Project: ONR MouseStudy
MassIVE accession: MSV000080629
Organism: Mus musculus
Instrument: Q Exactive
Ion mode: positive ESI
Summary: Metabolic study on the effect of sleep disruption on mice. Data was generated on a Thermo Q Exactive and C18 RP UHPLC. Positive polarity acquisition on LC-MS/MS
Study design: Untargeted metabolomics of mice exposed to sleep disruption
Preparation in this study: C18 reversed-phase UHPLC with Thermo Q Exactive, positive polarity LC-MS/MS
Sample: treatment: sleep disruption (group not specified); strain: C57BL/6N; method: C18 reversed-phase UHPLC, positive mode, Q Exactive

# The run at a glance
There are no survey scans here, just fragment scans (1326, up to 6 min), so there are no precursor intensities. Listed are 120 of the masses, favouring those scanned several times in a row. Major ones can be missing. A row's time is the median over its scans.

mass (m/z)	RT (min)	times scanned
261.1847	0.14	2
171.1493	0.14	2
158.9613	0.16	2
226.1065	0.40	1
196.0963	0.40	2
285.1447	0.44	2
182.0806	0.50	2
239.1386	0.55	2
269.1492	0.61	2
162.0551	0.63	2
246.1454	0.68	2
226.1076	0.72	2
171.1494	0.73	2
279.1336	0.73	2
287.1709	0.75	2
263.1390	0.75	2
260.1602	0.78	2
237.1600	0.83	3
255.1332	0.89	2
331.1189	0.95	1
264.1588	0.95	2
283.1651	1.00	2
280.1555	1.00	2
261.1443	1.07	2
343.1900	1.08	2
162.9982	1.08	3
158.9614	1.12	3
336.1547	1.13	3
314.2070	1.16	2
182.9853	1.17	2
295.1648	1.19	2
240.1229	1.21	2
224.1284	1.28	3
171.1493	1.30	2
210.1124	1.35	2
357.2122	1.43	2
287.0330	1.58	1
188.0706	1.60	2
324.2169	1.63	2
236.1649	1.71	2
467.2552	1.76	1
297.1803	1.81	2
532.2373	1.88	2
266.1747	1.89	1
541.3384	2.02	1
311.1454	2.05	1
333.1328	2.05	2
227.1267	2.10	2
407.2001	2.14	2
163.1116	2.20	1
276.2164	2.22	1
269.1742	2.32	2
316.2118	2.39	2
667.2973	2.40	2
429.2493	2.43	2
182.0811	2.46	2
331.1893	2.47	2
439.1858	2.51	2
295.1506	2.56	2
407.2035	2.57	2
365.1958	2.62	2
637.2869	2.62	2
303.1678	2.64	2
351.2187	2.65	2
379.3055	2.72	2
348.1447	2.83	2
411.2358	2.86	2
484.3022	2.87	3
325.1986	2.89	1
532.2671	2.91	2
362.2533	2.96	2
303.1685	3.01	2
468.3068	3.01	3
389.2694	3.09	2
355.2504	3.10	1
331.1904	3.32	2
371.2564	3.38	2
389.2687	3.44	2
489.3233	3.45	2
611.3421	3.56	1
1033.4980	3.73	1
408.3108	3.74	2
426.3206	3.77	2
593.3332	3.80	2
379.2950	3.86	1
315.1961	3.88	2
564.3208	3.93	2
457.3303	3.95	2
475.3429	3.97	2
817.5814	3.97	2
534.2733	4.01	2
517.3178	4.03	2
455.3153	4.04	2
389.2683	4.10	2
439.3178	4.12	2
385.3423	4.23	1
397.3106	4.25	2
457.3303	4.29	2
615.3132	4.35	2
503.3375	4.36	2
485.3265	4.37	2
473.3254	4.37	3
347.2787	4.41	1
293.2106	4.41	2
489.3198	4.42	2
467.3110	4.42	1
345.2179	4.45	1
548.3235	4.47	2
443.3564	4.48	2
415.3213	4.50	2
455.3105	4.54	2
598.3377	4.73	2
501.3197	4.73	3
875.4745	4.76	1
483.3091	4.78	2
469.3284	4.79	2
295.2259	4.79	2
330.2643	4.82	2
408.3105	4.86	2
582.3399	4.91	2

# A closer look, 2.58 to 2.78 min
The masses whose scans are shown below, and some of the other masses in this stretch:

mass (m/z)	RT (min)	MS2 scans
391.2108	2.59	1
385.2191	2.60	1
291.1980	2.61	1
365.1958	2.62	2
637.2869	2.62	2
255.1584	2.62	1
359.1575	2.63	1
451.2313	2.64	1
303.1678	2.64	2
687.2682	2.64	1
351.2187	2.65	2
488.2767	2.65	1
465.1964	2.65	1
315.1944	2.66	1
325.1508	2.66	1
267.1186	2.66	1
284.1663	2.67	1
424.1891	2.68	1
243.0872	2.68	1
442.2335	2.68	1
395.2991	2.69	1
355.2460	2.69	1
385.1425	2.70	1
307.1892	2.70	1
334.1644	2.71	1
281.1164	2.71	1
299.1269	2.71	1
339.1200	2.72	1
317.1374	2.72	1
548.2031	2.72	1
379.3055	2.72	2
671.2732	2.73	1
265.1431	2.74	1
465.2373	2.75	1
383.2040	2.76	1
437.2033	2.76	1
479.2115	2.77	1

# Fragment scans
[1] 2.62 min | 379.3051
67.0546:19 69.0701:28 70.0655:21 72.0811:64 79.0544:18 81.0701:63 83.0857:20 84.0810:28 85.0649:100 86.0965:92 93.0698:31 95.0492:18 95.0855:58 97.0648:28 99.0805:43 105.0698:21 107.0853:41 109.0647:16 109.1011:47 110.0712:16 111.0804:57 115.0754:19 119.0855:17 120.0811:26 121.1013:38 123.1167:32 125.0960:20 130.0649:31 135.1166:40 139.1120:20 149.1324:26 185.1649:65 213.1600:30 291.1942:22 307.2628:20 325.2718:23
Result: Fragments with one fitting formula: 149.1324 C11H17+, 139.1120 C9H15O+, 135.1166 C10H15+, 130.0649 C9H8N+, 123.1167 C9H15+, 120.0811 C8H10N+, 119.0855 C9H11+, 115.0754 C6H11O2+, 110.0712 C5H8N3+, 109.1011 C8H13+, 107.0853 C8H11+, 105.0698 C8H9+, 99.0805 C6H11O+, 97.0648 C6H9O+, 95.0855 C7H11+, 95.0492 C6H7O+, 93.0698 C7H9+, 86.0965 C5H12N+, 85.0649 C5H9O+, 84.0810 C5H10N+, 83.0857 C6H11+, 81.0701 C6H9+, 79.0544 C6H7+, 72.0811 C4H10N+, 70.0655 C4H8N+, 69.0701 C5H9+, 67.0546 C5H7+. Commonly read as 130.0649 (indole methylene), 120.0811 (phenylalanine immonium), 110.0712 (histidine immonium), though other structures fit.

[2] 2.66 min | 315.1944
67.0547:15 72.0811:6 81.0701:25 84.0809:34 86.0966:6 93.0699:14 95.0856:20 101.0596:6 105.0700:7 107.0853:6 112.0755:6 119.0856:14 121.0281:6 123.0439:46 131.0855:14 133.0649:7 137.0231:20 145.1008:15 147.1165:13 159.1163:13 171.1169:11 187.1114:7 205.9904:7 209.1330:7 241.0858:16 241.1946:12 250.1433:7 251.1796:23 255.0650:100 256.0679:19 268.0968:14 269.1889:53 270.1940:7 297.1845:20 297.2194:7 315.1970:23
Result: Losses from the precursor: H2O to 297.1845, CH2O2 to 269.1889, CH2O2 + H2O to 251.1796, C2H2O3 to 241.1946. Fragments with one fitting formula: 171.1169 C13H15+, 159.1163 C12H15+, 147.1165 C11H15+, 145.1008 C11H13+, 131.0855 C10H11+, 119.0856 C9H11+, 107.0853 C8H11+, 105.0700 C8H9+, 95.0856 C7H11+, 93.0699 C7H9+, 86.0966 C5H12N+, 84.0809 C5H10N+, 81.0701 C6H9+, 72.0811 C4H10N+, 67.0547 C5H7+. Commonly read as 84.0809 (lysine or pipecolate immonium), though other structures fit.

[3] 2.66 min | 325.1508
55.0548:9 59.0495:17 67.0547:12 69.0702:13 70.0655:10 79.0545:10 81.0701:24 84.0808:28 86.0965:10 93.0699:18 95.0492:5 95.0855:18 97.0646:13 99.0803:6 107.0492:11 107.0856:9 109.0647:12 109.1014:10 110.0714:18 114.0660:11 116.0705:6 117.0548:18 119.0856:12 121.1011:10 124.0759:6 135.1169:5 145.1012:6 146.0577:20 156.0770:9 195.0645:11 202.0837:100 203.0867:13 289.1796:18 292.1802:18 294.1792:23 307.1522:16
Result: Ion formula probably C17H22N2NaO3+. Another ion of the same compound would help confirm this. Estimated probability 0.84.
Peak assignments:
- m/z 202.0837 C10H13NNaO2+
- m/z 195.0645 C11H10NNaO+•
- m/z 146.0577 C7H9NNaO+
- m/z 145.1012 C11H13+
- m/z 135.1169 C10H15+
- m/z 124.0759 C7H10NO+
- m/z 119.0856 C9H11+
- m/z 117.0548 C5H9O3+
- m/z 116.0705 C5H10NO2+
- m/z 109.1014 C8H13+
- m/z 109.0647 C7H9O+
- m/z 107.0856 C8H11+
- m/z 107.0492 C7H7O+
- m/z 99.0803 C6H11O+
- m/z 97.0646 C6H9O+
- m/z 95.0855 C7H11+
- m/z 95.0492 C6H7O+
- m/z 93.0699 C7H9+
- m/z 86.0965 C5H12N+
- m/z 84.0808 C5H10N+
- m/z 81.0701 C6H9+
- m/z 79.0545 C6H7+
- m/z 70.0655 C4H8N+
- m/z 69.0702 C5H9+
- m/z 67.0547 C5H7+
- m/z 59.0495 C3H7O+
- m/z 55.0548 C4H7+

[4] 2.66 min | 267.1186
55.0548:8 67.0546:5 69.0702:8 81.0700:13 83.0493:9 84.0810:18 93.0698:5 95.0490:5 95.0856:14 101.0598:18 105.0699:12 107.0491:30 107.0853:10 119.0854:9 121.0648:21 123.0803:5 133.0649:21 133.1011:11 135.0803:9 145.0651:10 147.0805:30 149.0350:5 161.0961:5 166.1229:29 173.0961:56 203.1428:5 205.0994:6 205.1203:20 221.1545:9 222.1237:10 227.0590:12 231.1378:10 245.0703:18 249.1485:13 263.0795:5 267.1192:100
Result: Fragments with one fitting formula: 107.0853 C8H11+, 105.0699 C8H9+, 101.0598 C5H9O2+, 95.0856 C7H11+, 93.0698 C7H9+, 83.0493 C5H7O+, 81.0700 C6H9+, 69.0702 C5H9+, 67.0546 C5H7+, 55.0548 C4H7+.

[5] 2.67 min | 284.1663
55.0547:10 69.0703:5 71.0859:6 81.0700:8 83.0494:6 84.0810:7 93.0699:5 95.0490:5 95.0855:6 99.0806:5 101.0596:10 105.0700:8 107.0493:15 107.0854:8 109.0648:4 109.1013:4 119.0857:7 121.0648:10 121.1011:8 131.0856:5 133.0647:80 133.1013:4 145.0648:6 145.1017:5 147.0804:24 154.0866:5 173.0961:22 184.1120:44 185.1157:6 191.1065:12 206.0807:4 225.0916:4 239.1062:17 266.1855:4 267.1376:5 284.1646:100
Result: Ion formula probably C18H22NO2+. Estimated probability 0.76.
Peak assignments:
- m/z 284.1646 C18H22NO2+ precursor
- m/z 267.1376 C18H19O2+
- m/z 239.1062 C16H15O2+
- m/z 225.0916 C15H13O2+
- m/z 191.1065 C12H15O2+
- m/z 184.1120 C13H14N+
- m/z 173.0961 C12H13O+
- m/z 154.0866 C8H12NO2+
- m/z 147.0804 C10H11O+
- m/z 145.1017 C11H13+
- m/z 145.0648 C10H9O+
- m/z 133.0647 C9H9O+
- m/z 131.0856 C10H11+
- m/z 121.0648 C8H9O+
- m/z 119.0857 C9H11+
- m/z 109.1013 C8H13+
- m/z 109.0648 C7H9O+
- m/z 107.0854 C8H11+
- m/z 107.0493 C7H7O+
- m/z 105.0700 C8H9+
- m/z 101.0596 C5H9O2+
- m/z 99.0806 C6H11O+
- m/z 95.0855 C7H11+
- m/z 95.0490 C6H7O+
- m/z 93.0699 C7H9+
- m/z 83.0494 C5H7O+
- m/z 81.0700 C6H9+
- m/z 71.0859 C5H11+
- m/z 69.0703 C5H9+
- m/z 55.0547 C4H7+

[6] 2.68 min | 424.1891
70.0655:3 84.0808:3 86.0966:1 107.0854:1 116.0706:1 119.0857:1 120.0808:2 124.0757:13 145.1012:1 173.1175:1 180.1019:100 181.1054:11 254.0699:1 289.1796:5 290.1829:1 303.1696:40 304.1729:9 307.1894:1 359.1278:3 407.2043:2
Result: Fragments with one fitting formula: 124.0757 C7H10NO+. Formula candidates: C20H30N3O5S+ 0.24.

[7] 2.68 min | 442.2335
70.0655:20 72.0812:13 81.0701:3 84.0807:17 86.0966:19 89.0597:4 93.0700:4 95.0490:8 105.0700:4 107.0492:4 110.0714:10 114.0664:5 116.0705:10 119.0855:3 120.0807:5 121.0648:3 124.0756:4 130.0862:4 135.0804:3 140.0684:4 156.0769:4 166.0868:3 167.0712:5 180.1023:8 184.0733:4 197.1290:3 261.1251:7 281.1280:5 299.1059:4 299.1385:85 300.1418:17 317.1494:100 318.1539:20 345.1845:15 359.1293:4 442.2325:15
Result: C24H32N3O5+; most likely C24H31N3O5 as [M+H]+. No structure assigned. This scan alone may not settle the call. Estimated probability 0.76.
Peak assignments:
- m/z 442.2325 C24H32N3O5+ precursor
- m/z 345.1845 C22H23N3O+•
- m/z 317.1494 C17H21N2O4+
- m/z 299.1385 C17H19N2O3+
- m/z 299.1059 C21H15O2+
- m/z 281.1280 C17H17N2O2+
- m/z 180.1023 C10H14NO2+
- m/z 167.0712 C9H11O3+
- m/z 156.0769 C6H10N3O2+
- m/z 130.0862 C6H12NO2+
- m/z 120.0807 C8H10N+
- m/z 116.0705 C5H10NO2+
- m/z 114.0664 C4H8N3O+
- m/z 110.0714 C5H8N3+
- m/z 107.0492 C7H7O+
- m/z 105.0700 C8H9+
- m/z 95.0490 C6H7O+
- m/z 93.0700 C7H9+
- m/z 86.0966 C5H12N+
- m/z 84.0807 C5H10N+
- m/z 72.0812 C4H10N+
- m/z 70.0655 C4H8N+
Candidates for C24H31N3O5 [M+H]+, with the chance of each:
- Tyr-Phe-Leu, CC(C)CC(NC(=O)C(Cc1ccccc1)NC(=O)C(N)Cc1ccc(O)cc1)C(=O)O: 0.06
- Phe-Tyr-Leu, CC(C)CC(NC(=O)C(Cc1ccc(O)cc1)NC(=O)C(N)Cc1ccccc1)C(=O)O: 0.06
- Phe-Tyr-Ile, CCC(C)C(NC(=O)C(Cc1ccc(O)cc1)NC(=O)C(N)Cc1ccccc1)C(=O)O: 0.05
- Tyr-Phe-Ile, CCC(C)C(NC(=O)C(Cc1ccccc1)NC(=O)C(N)Cc1ccc(O)cc1)C(=O)O: 0.03
- other: 0.80

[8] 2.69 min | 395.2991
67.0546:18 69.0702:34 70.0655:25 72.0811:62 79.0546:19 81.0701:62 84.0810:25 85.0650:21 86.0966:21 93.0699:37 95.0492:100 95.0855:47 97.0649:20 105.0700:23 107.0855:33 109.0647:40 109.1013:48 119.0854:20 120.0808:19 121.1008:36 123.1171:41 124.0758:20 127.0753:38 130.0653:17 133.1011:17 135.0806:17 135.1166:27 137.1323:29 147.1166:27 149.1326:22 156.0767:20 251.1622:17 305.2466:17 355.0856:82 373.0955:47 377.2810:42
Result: Fragments with one fitting formula: 156.0767 C6H10N3O2+, 149.1326 C11H17+, 147.1166 C11H15+, 137.1323 C10H17+, 135.1166 C10H15+, 135.0806 C9H11O+, 130.0653 C9H8N+, 124.0758 C7H10NO+, 123.1171 C9H15+, 120.0808 C8H10N+, 119.0854 C9H11+, 109.1013 C8H13+, 107.0855 C8H11+, 105.0700 C8H9+, 97.0649 C6H9O+, 95.0855 C7H11+, 95.0492 C6H7O+, 93.0699 C7H9+, 86.0966 C5H12N+, 85.0650 C5H9O+, 84.0810 C5H10N+, 81.0701 C6H9+, 79.0546 C6H7+, 72.0811 C4H10N+, 70.0655 C4H8N+, 69.0702 C5H9+, 67.0546 C5H7+. Commonly read as 130.0653 (indole methylene), 120.0808 (phenylalanine immonium), 86.0966 (leucine or isoleucine immonium), though other structures fit.

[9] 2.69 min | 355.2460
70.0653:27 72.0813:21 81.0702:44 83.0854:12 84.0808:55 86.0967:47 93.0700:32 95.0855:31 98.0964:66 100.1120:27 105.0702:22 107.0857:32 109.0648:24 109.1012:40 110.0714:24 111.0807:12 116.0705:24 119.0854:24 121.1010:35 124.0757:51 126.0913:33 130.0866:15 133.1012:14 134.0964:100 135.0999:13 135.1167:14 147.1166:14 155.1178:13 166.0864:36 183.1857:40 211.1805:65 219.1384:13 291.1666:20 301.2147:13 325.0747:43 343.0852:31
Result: Losses from the precursor: 3 H2O to 301.2147. Fragments with one fitting formula: 147.1166 C11H15+, 135.1167 C10H15+, 134.0964 C9H12N+, 130.0866 C6H12NO2+, 126.0913 C7H12NO+, 124.0757 C7H10NO+, 119.0854 C9H11+, 116.0705 C5H10NO2+, 111.0807 C7H11O+, 109.1012 C8H13+, 109.0648 C7H9O+, 107.0857 C8H11+, 105.0702 C8H9+, 100.1120 C6H14N+, 98.0964 C6H12N+, 95.0855 C7H11+, 93.0700 C7H9+, 86.0967 C5H12N+, 84.0808 C5H10N+, 83.0854 C6H11+, 81.0702 C6H9+, 72.0813 C4H10N+, 70.0653 C4H8N+. Commonly read as 86.0967 (leucine or isoleucine immonium), 84.0808 (lysine or pipecolate immonium), 70.0653 (proline immonium), though other structures fit.

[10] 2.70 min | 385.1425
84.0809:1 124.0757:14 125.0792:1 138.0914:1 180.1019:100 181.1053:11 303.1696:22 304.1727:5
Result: Formula candidates: C17H25N2O6S+ 0.55. If right, neutral C17H24N2O6S, [M+H]+. Assuming C17H25N2O6S+: fragments: 303.1696 C17H23N2O3+, 180.1019 C10H14NO2+, 124.0757 C7H10NO+.

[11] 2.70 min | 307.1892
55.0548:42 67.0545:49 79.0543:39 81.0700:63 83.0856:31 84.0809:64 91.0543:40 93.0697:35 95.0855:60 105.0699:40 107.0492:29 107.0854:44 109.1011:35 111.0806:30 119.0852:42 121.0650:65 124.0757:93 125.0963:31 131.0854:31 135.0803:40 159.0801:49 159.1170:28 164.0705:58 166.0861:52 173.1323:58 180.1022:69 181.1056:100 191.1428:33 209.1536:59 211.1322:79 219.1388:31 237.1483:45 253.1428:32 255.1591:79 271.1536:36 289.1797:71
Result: Losses from the precursor: H2O to 289.1797. Fragments with one fitting formula: 173.1323 C13H17+, 159.1170 C12H15+, 131.0854 C10H11+, 125.0963 C8H13O+, 121.0650 C8H9O+, 119.0852 C9H11+, 111.0806 C7H11O+, 109.1011 C8H13+, 107.0854 C8H11+, 107.0492 C7H7O+, 105.0699 C8H9+, 95.0855 C7H11+, 93.0697 C7H9+, 91.0543 C7H7+, 84.0809 C5H10N+, 83.0856 C6H11+, 81.0700 C6H9+, 79.0543 C6H7+, 67.0545 C5H7+, 55.0548 C4H7+. Commonly read as 91.0543 (benzyl or tropylium), 84.0809 (lysine or pipecolate immonium), though other structures fit.

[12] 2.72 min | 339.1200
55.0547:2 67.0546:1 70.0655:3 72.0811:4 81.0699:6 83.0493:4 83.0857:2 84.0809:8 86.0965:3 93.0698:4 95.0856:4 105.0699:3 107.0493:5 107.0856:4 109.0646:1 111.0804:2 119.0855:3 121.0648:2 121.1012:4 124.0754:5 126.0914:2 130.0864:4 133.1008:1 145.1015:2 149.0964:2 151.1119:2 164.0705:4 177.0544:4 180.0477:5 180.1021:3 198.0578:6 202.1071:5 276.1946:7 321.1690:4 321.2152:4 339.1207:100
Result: Fragments with one fitting formula: 151.1119 C10H15O+, 149.0964 C10H13O+, 145.1015 C11H13+, 130.0864 C6H12NO2+, 126.0914 C7H12NO+, 121.0648 C8H9O+, 119.0855 C9H11+, 111.0804 C7H11O+, 107.0856 C8H11+, 107.0493 C7H7O+, 105.0699 C8H9+, 95.0856 C7H11+, 93.0698 C7H9+, 86.0965 C5H12N+, 84.0809 C5H10N+, 83.0857 C6H11+, 83.0493 C5H7O+, 81.0699 C6H9+, 72.0811 C4H10N+, 70.0655 C4H8N+, 67.0546 C5H7+, 55.0547 C4H7+. Commonly read as 86.0965 (leucine or isoleucine immonium), 84.0809 (lysine or pipecolate immonium), 70.0655 (proline immonium), though other structures fit.

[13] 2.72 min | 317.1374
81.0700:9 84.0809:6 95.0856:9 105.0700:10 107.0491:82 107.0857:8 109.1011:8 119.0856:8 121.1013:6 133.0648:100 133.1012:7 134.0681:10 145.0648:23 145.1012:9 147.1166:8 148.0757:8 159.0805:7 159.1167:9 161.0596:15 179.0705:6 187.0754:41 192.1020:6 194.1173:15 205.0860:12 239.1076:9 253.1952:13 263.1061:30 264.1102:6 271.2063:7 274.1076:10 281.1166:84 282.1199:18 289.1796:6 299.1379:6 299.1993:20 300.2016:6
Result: C18H21O5+; most likely C18H20O5 as [M+H]+. No structure assigned. Estimated probability 0.76.
Peak assignments:
- m/z 281.1166 C18H17O3+
- m/z 263.1061 C18H15O2+
- m/z 239.1076 C16H15O2+
- m/z 205.0860 C12H13O3+
- m/z 187.0754 C12H11O2+
- m/z 179.0705 C10H11O3+
- m/z 161.0596 C10H9O2+
- m/z 159.1167 C12H15+
- m/z 159.0805 C11H11O+
- m/z 147.1166 C11H15+
- m/z 145.1012 C11H13+
- m/z 145.0648 C10H9O+
- m/z 133.0648 C9H9O+
- m/z 119.0856 C9H11+
- m/z 109.1011 C8H13+
- m/z 107.0857 C8H11+
- m/z 107.0491 C7H7O+
- m/z 105.0700 C8H9+
- m/z 95.0856 C7H11+
- m/z 81.0700 C6H9+

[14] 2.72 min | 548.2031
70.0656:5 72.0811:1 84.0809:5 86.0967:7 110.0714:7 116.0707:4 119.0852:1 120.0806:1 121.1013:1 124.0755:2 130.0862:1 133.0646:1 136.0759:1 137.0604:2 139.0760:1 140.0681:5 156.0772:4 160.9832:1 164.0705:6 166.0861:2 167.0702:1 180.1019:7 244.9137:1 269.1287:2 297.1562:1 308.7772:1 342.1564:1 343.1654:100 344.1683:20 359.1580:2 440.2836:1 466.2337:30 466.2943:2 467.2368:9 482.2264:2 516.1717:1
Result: C29H30N3O8+; most likely C29H29N3O8 as [M+H]+. No structure assigned. Estimated probability 0.82. Likely class: Carboxylic acids and derivatives. This scan alone may not settle the call.
Peak assignments:
- m/z 343.1654 C19H23N2O4+
- m/z 180.1019 C10H14NO2+
- m/z 164.0705 C9H10NO2+
- m/z 156.0772 C6H10N3O2+
- m/z 116.0707 C5H10NO2+
- m/z 110.0714 C5H8N3+
- m/z 86.0967 C5H12N+
- m/z 84.0809 C5H10N+
- m/z 70.0656 C4H8N+
Candidates for C29H29N3O8 [M+H]+, with the chance of each:
- CC(=O)NC1Cc2ccc(cc2)Oc2cc(ccc2O)CC(C(=O)O)N=C(O)C(Cc2ccc(O)cc2)N=C1O: 0.14
- CC(=O)NC1Cc2cccc(c2)Oc2cc(ccc2O)CC(C(=O)O)NC(=O)C(Cc2ccc(O)cc2)NC1=O: 0.13
- other: 0.73

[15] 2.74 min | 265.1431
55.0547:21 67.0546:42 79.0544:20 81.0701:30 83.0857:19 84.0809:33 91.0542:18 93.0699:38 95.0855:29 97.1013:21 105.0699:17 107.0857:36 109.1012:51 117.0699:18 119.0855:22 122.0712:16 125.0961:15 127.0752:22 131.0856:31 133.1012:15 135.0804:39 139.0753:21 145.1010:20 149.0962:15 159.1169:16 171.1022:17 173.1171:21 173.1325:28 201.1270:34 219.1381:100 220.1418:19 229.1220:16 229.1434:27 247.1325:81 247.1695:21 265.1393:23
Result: Losses from the precursor: H2O to 247.1325, CH2O2 to 219.1381, CH2O2 + H2O to 201.1270, C6H10O4 to 119.0855. Fragments with one fitting formula: 173.1325 C13H17+, 171.1022 C9H15O3+, 159.1169 C12H15+, 149.0962 C10H13O+, 145.1010 C11H13+, 131.0856 C10H11+, 125.0961 C8H13O+, 122.0712 C6H8N3+, 119.0855 C9H11+, 117.0699 C9H9+, 109.1012 C8H13+, 107.0857 C8H11+, 105.0699 C8H9+, 97.1013 C7H13+, 95.0855 C7H11+, 93.0699 C7H9+, 91.0542 C7H7+, 84.0809 C5H10N+, 83.0857 C6H11+, 81.0701 C6H9+, 79.0544 C6H7+, 67.0546 C5H7+, 55.0547 C4H7+. Commonly read as 91.0542 (benzyl or tropylium), 84.0809 (lysine or pipecolate immonium), though other structures fit.

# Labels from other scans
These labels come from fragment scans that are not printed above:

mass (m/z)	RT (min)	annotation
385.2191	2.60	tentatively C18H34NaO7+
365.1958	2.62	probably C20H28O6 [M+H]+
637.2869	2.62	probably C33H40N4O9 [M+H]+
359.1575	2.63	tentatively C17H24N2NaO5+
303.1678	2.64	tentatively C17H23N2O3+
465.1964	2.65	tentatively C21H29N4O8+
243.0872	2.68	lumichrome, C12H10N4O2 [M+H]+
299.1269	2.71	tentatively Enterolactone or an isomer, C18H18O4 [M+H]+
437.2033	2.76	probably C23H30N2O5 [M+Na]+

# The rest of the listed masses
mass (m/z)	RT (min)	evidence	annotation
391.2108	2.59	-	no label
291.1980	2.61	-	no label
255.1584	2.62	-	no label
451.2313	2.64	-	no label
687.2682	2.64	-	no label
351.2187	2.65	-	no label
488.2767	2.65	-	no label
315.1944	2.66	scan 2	no label
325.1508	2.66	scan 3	tentatively C17H22N2NaO3+
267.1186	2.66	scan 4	no label
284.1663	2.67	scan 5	tentatively C18H22NO2+
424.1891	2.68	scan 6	no label
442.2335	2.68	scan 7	probably C24H31N3O5 [M+H]+
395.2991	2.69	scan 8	no label
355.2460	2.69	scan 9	no label
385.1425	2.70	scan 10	no label
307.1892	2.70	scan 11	no label
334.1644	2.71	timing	probably [M+NH4]+ of the molecule that gives 317.1374 (C18H20O5)
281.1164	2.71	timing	probably [M+H-H2O]+ of the molecule that gives 299.1269 (tentatively Enterolactone or an isomer)
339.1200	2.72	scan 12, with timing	probably [M+Na]+ of the molecule that gives 317.1374 (C18H20O5)
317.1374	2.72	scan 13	probably C18H20O5 [M+H]+
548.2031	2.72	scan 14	probably C29H29N3O8 [M+H]+
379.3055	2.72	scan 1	no label
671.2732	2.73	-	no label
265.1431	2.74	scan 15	no label
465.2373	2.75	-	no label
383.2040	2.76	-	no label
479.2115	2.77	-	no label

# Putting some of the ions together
- At 2.71 min, 2 masses probably come from one molecule, tentatively Enterolactone or an isomer (C18H18O4): 299.1269 [M+H]+ and 281.1164 [M+H-H2O]+.
- At 2.72 min, 3 masses probably come from one molecule, C18H20O5: 317.1374 [M+H]+, 339.1200 [M+Na]+ and 334.1644 [M+NH4]+.